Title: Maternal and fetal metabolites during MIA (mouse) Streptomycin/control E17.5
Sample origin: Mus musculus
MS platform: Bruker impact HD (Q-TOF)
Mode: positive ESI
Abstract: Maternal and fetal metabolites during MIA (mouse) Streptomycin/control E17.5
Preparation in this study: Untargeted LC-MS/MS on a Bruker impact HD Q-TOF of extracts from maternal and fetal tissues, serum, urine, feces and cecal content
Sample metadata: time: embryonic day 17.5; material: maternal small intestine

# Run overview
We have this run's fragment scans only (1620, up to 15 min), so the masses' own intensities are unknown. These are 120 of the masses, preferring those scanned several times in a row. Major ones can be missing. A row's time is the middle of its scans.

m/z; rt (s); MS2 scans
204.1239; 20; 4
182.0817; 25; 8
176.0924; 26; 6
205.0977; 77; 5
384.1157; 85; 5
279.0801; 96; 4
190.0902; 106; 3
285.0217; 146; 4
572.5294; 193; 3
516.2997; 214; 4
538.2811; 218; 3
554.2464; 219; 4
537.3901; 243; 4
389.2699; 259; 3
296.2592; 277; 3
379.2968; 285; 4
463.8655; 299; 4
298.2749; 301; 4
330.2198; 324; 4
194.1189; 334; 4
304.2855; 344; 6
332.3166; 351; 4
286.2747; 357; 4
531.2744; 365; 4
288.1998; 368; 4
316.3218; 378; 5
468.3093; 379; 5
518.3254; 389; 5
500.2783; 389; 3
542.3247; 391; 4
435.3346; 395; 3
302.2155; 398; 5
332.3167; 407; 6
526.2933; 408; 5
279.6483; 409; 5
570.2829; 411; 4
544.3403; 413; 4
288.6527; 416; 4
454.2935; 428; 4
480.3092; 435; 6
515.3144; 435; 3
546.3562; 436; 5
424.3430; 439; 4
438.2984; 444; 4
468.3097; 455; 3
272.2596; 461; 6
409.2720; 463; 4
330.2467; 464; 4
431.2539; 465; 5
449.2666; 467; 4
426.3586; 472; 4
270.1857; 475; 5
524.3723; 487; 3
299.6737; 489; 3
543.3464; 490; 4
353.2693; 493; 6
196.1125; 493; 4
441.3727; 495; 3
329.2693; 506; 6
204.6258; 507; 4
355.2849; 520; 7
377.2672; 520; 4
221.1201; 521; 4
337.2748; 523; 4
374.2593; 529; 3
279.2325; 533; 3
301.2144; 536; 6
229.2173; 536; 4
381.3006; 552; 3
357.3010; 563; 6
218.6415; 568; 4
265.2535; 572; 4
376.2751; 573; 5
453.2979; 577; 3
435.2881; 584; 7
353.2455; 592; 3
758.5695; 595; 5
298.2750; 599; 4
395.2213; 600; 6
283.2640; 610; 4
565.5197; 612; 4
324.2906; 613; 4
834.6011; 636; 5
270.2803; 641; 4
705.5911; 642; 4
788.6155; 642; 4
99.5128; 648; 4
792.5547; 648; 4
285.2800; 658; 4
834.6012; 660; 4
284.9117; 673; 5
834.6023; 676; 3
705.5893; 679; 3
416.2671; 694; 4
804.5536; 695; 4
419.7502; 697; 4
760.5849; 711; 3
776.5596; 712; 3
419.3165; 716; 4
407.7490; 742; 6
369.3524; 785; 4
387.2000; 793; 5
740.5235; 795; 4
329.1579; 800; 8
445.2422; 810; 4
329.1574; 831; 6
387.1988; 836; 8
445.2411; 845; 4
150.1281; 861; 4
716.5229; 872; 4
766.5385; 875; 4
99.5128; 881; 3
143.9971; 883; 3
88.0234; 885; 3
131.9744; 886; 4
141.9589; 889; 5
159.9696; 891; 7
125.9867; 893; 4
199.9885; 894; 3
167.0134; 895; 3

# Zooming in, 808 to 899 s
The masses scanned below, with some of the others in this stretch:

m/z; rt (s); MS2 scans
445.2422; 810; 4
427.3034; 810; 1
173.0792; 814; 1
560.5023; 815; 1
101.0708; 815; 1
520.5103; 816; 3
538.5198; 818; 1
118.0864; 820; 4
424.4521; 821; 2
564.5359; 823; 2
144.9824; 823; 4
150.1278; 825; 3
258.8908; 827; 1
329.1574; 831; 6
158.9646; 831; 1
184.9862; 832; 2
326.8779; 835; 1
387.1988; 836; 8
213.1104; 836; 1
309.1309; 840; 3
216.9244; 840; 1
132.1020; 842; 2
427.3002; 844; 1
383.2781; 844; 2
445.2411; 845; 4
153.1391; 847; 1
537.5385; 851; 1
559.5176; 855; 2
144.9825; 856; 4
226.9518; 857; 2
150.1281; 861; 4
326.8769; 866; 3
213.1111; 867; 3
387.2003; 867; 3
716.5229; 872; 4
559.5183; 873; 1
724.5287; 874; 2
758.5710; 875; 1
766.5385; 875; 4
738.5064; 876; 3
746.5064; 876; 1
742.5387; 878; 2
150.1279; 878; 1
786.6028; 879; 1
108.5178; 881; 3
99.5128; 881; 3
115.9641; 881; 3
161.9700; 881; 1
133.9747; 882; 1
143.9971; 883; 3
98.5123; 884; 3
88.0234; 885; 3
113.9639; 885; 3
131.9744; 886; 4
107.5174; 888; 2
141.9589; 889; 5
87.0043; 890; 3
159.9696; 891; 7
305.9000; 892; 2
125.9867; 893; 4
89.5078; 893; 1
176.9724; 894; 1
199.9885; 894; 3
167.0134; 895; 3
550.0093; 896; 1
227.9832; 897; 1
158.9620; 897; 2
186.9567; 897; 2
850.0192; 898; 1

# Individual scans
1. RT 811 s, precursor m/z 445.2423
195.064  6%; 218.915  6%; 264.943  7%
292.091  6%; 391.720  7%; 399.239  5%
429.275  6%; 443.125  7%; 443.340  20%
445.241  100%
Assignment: Formula: undetermined. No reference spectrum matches.

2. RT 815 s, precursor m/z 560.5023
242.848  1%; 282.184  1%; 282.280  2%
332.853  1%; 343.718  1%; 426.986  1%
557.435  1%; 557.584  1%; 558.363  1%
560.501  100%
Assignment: Ion formula C34H67NNaO3+; adduct and structure open. This ion alone may not settle the call.

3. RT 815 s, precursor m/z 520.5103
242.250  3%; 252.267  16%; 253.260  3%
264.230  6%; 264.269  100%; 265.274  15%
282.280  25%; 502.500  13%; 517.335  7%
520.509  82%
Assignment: Ion formula C34H66NO2+; adduct and structure open. This ion alone may not settle the call. Estimated probability 0.95.
Peaks: 520.509 precursor; 502.500 C34H64NO+ loss of H2O; 282.280 C18H36NO+; 264.269 C18H34N+

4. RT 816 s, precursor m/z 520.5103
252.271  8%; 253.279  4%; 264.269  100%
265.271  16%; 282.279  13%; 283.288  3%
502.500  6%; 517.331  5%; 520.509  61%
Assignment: Ion formula C34H66NO2+; adduct and structure open. Estimated probability 1.00. Likely class: Sphingolipids.
Peaks: 520.509 precursor; 502.500 C34H64NO+ loss of H2O; 282.279 C18H36NO+; 264.269 C18H34N+

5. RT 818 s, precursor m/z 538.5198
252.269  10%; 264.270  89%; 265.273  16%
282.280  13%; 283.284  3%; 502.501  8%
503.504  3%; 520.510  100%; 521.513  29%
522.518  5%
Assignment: The fragments point to ceramide: Cer 18:1;O2/16:0, C34H67NO3, [M+H]+. Double-bond positions are not determined.
Peaks: 520.510 C34H66NO2+ loss of H2O; 502.501 C34H64NO+ loss of 2 H2O; 282.280 C18H36NO+; 264.270 C18H34N+; 252.269 C17H34N+

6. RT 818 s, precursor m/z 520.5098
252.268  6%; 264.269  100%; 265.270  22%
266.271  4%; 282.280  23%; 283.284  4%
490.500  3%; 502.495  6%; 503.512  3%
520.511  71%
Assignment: Elutes with scan 5, and the two masses fit one molecule, C34H67NO3, as [M+H]+ there and [M+H-H2O]+ here. So this ion is probably C34H66NO2+.
Peaks: 520.511 precursor; 282.280 C18H36NO+; 264.269 C18H34N+; 252.268 C17H34N+

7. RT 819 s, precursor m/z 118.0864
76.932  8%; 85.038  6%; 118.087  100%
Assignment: Ion formula C5H12NO2+; adduct and structure open. A better scan would help confirm this.

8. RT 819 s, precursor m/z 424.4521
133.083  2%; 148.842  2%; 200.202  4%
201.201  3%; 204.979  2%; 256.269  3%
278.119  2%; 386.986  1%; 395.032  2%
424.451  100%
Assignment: Tentative composition C28H58NO+.

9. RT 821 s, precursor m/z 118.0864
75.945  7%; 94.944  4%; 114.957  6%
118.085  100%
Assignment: Ion formula C5H12NO2+; adduct and structure open.

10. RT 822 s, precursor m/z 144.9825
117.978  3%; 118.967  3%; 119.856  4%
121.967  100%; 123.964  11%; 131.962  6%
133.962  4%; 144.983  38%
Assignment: Reads as inorganic or metal-containing ion. Estimated probability 0.80.

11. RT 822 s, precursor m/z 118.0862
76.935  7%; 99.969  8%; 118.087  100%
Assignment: Tentative composition C5H12NO2+. A better scan would help confirm this.

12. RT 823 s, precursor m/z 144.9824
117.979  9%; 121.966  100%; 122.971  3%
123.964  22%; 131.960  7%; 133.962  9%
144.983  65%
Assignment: Reads as inorganic or metal-containing ion. Estimated probability 0.80.

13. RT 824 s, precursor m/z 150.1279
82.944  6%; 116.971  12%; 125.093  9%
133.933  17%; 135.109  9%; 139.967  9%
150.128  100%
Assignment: Tentative composition C10H16N+.

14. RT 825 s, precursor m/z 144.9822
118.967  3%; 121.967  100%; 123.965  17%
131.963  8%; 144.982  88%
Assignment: Reads as inorganic or metal-containing ion. Estimated probability 0.80.

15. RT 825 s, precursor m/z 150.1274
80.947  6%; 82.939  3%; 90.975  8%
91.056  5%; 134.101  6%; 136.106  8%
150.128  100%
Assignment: Tentative composition C10H16N+. A better scan would help confirm this.

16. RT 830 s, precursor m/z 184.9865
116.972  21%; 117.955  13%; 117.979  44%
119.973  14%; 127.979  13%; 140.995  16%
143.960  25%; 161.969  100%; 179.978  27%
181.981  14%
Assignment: Reads as inorganic or metal-containing ion. Estimated probability 0.80.

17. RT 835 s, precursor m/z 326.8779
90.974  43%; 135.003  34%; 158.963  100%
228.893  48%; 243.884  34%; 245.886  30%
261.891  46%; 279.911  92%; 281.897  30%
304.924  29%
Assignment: Reads as inorganic or metal-containing ion. Estimated probability 0.65.

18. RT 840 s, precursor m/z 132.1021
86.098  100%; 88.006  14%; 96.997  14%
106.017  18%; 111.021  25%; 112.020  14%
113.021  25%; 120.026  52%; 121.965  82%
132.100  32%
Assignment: Ion formula C6H14NO2+; adduct and structure open. A better scan would help confirm this. Some main peaks are unassigned, so the spectrum may be mixed.

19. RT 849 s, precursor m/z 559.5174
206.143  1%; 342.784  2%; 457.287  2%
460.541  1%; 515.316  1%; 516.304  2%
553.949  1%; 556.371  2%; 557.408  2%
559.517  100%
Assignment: Ion formula C34H68N2NaO2+; adduct and structure open. This ion alone may not settle the call.

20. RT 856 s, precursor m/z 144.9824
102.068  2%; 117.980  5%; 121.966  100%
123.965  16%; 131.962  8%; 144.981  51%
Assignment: Reads as inorganic or metal-containing ion. Estimated probability 0.80.

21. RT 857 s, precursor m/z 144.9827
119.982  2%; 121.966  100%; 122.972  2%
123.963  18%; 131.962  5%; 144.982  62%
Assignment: Reads as inorganic or metal-containing ion. Estimated probability 0.80.

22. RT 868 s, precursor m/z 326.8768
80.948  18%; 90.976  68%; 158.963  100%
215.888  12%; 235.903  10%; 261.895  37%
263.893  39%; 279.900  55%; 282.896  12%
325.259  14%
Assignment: Reads as inorganic or metal-containing ion. Estimated probability 0.65.

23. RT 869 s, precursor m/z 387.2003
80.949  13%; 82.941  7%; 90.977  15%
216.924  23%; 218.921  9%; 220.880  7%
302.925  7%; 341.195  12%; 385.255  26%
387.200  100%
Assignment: Mass differences fit CH2O2 to 341.195. Formula: undetermined. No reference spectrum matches.

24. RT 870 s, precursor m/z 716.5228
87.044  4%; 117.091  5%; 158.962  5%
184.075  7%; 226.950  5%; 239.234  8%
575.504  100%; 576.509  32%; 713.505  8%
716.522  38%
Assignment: Ion formula C39H75NO8P+; adduct and structure open. Estimated probability 1.00. Likely class: Glycerophospholipids.
Peaks: 716.522 precursor; 575.504 C37H67O4+ loss of C2H8NO4P; 184.075 C12H10NO+; 117.091 C6H13O2+; 87.044 C4H7O2+

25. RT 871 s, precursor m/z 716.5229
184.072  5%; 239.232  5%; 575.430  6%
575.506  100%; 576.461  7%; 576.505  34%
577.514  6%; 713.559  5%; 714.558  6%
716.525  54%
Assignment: phosphatidylethanolamine; PE 34:2; C39H74NO8P; [M+H]+. Sum composition; the individual chains are not resolved.
Peaks: 716.525 precursor; 576.461 C35H62NO5+; 575.506 C37H67O4+ loss of C2H8NO4P

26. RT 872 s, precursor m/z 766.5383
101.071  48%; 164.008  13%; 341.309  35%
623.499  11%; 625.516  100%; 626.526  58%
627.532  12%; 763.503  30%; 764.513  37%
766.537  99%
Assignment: Ion formula C43H77NO8P+; adduct and structure open.

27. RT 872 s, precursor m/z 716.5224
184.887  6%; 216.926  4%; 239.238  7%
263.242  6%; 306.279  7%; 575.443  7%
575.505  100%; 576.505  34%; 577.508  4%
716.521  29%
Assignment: Fragments are those of a phosphatidylethanolamine. Mass fits PE 34:2, C39H74NO8P, as [M+H]+. Only the total of carbons and double bonds is known.
Peaks: 716.521 precursor; 575.505 C37H67O4+ loss of C2H8NO4P; 575.443 C32H64O6P+ loss of C7H11NO2; 306.279 C20H36NO+; 239.238 C16H31O+

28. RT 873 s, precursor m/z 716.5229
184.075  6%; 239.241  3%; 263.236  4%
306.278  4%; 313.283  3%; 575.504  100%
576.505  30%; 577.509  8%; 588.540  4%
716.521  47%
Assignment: Ion formula C39H75NO8P+; adduct and structure open. Estimated probability 1.00. Likely class: Glycerophospholipids.
Peaks: 716.521 precursor; 575.504 C37H67O4+ loss of C2H8NO4P

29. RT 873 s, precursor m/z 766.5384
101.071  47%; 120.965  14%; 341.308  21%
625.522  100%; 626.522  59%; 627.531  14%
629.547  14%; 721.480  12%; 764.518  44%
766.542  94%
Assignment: Ion formula C43H77NO8P+; adduct and structure open. Estimated probability 0.97. Likely class: Glycerophospholipids.
Peaks: 766.542 precursor; 721.480 C41H70O8P+ loss of C2H7N; 625.522 C41H69O4+ loss of C2H8NO4P; 341.308 C24H39N+•

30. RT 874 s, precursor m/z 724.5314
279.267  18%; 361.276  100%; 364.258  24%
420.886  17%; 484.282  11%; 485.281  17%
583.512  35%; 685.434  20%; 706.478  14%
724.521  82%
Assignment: Ion formula C41H75NO7P+; adduct and structure open. Estimated probability 0.91. Likely class: Glycerophospholipids.
Peaks: 724.521 precursor; 583.512 C39H67O3+ loss of C2H8NO4P; 484.282 C25H43NO6P+; 361.276 C23H37O3+

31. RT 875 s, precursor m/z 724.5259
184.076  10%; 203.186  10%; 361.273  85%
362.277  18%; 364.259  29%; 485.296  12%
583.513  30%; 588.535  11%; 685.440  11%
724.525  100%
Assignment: Tentative composition C41H75NO7P+. A better scan would help confirm this.

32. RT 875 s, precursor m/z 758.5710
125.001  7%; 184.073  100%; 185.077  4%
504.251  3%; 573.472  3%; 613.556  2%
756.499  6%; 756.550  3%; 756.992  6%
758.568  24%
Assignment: Level 3: PC 34:2 | C42H80NO8P | [M+H]+.
Peaks: 758.568 precursor; 184.073 C5H15NO4P+; 125.001 C2H6O4P+

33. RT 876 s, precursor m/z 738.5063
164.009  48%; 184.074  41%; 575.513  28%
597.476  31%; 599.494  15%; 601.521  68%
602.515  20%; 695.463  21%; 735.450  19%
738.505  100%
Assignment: Appears at about the same time as scan 25, and together they fit one molecule, C39H74NO8P, as [M+H]+ there and [M+Na]+ here. That would make the ion C39H74NNaO8P+.
Peaks: 738.505 precursor; 695.463 C37H69NaO8P+ loss of C2H5N; 164.009 C2H8NNaO4P+

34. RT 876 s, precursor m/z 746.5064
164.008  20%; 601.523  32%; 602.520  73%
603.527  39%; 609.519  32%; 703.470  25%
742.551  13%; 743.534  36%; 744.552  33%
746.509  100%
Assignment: Tentative composition C41H74NNaO7P+. This ion alone may not settle the call. Estimated probability 0.69.
Peaks: 746.509 precursor; 703.470 C39H69NaO7P+ loss of C2H5N; 601.523 C39H69O4+ loss of C2H5NNaO3P; 164.008 C2H8NNaO4P+

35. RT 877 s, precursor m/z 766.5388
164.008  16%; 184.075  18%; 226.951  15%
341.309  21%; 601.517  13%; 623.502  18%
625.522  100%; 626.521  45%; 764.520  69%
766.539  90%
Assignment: Ion formula C43H77NO8P+; adduct and structure open. Estimated probability 0.95. Likely class: Glycerophospholipids.
Peaks: 766.539 precursor; 625.522 C41H69O4+ loss of C2H8NO4P; 601.517 C39H69O4+ loss of C4H8NO4P; 341.309 C24H39N+•

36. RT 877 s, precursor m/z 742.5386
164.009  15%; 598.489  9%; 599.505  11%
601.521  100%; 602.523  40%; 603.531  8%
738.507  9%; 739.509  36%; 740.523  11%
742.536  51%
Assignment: Tentative composition C41H77NO8P+. This ion alone may not settle the call. Estimated probability 0.66.
Peaks: 742.536 precursor; 601.521 C39H69O4+ loss of C2H8NO4P; 599.505 C39H67O4+

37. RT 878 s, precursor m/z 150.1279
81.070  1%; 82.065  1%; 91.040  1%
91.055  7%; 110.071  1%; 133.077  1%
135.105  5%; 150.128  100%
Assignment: Ion formula C10H16N+; adduct and structure open. Estimated probability 0.93.
Peaks: 150.128 precursor; 135.105 C9H13N+•; 91.055 C7H7+ loss of C3H9N; 82.065 C5H8N+ loss of C5H8; 81.070 C6H9+ loss of C4H7N

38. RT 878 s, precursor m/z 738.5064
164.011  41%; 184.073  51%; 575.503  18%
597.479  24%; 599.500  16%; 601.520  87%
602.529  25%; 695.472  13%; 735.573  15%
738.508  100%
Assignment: Elutes with scan 25, and together they fit one molecule, C39H74NO8P, as [M+H]+ there and [M+Na]+ here. So this ion is probably C39H74NNaO8P+.
Peaks: 738.508 precursor; 602.529 C35H73NO4P+ loss of C4HNaO4; 599.500 C37H68NaO4+ loss of C2H6NO4P

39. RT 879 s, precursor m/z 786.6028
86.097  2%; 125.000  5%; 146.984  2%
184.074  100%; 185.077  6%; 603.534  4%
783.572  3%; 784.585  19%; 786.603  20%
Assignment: Ion formula C44H85NO8P+; adduct and structure open. Estimated probability 1.00. Likely class: Glycerophospholipids.
Peaks: 786.603 precursor; 184.074 C5H15NO4P+; 125.000 C2H6O4P+

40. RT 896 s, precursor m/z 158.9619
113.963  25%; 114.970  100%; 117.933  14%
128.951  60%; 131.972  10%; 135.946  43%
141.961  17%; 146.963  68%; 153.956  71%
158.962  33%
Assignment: Reads as salt cluster ion. Estimated probability 0.80.

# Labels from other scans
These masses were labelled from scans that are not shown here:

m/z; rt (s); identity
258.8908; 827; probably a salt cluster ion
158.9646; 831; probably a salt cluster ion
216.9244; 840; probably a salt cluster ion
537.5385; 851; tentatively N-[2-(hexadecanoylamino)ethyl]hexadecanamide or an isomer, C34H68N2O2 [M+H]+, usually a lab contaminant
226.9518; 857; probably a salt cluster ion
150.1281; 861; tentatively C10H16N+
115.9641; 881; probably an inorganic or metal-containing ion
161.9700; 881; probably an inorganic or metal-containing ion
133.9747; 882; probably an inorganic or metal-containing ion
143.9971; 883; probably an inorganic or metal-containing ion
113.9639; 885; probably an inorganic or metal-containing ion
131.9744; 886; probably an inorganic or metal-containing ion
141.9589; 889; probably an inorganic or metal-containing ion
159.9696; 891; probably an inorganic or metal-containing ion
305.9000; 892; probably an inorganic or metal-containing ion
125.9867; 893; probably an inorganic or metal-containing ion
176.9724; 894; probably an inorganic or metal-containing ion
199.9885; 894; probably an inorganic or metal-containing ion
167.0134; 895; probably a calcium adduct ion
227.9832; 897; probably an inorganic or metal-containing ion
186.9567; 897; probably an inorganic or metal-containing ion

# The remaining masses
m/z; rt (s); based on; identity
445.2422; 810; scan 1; unknown
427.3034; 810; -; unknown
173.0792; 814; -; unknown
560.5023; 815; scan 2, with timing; probably [M+Na]+ of the molecule that gives 538.5198 (Cer 18:1;O2/16:0)
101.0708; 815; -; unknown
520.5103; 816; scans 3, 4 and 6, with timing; probably [M+H-H2O]+ of the molecule that gives 538.5198 (Cer 18:1;O2/16:0)
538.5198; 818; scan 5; Cer 18:1;O2/16:0, C34H67NO3 [M+H]+
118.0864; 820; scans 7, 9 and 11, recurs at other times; probably C5H12NO2+ (perhaps background, or a peak's tail)
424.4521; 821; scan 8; tentatively C28H58NO+
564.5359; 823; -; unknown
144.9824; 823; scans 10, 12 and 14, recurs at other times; probably an inorganic or metal-containing ion (perhaps background, or a peak's tail)
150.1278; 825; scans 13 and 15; tentatively C10H16N+
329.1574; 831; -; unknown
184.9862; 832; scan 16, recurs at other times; probably an inorganic or metal-containing ion (perhaps background, or a peak's tail)
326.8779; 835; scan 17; probably an inorganic or metal-containing ion
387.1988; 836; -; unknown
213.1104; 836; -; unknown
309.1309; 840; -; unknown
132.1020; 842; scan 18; probably C6H14NO2+ (the spectrum may be mixed)
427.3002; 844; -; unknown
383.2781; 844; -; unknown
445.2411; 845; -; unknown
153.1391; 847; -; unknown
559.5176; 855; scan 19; probably C34H68N2NaO2+
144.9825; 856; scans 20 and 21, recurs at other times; probably an inorganic or metal-containing ion (perhaps background, or a peak's tail)
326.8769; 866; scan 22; probably an inorganic or metal-containing ion
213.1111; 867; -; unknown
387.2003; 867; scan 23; unknown
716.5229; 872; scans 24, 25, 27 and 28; PE 34:2, C39H74NO8P [M+H]+
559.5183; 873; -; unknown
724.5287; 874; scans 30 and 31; C41H75NO7P+
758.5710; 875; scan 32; PC 34:2, C42H80NO8P [M+H]+
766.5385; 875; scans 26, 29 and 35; probably C43H77NO8P+
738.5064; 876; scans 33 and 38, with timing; probably [M+Na]+ of the molecule that gives 716.5229 (PE 34:2)
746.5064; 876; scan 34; tentatively C41H74NNaO7P+
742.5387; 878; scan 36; tentatively C41H77NO8P+
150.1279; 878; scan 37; C10H16N+
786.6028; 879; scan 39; C44H85NO8P+
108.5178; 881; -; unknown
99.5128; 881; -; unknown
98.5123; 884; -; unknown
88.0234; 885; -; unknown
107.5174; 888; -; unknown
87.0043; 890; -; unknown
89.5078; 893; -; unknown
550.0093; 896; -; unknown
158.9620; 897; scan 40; probably a salt cluster ion
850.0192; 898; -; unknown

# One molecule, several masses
- At 818 s, 3 masses probably come from one molecule, Cer 18:1;O2/16:0 (C34H67NO3): 538.5198 [M+H]+, 560.5023 [M+Na]+ and 520.5103 [M+H-H2O]+.
- At 872 s, 2 masses probably come from one molecule, PE 34:2 (C39H74NO8P): 716.5229 [M+H]+ and 738.5064 [M+Na]+.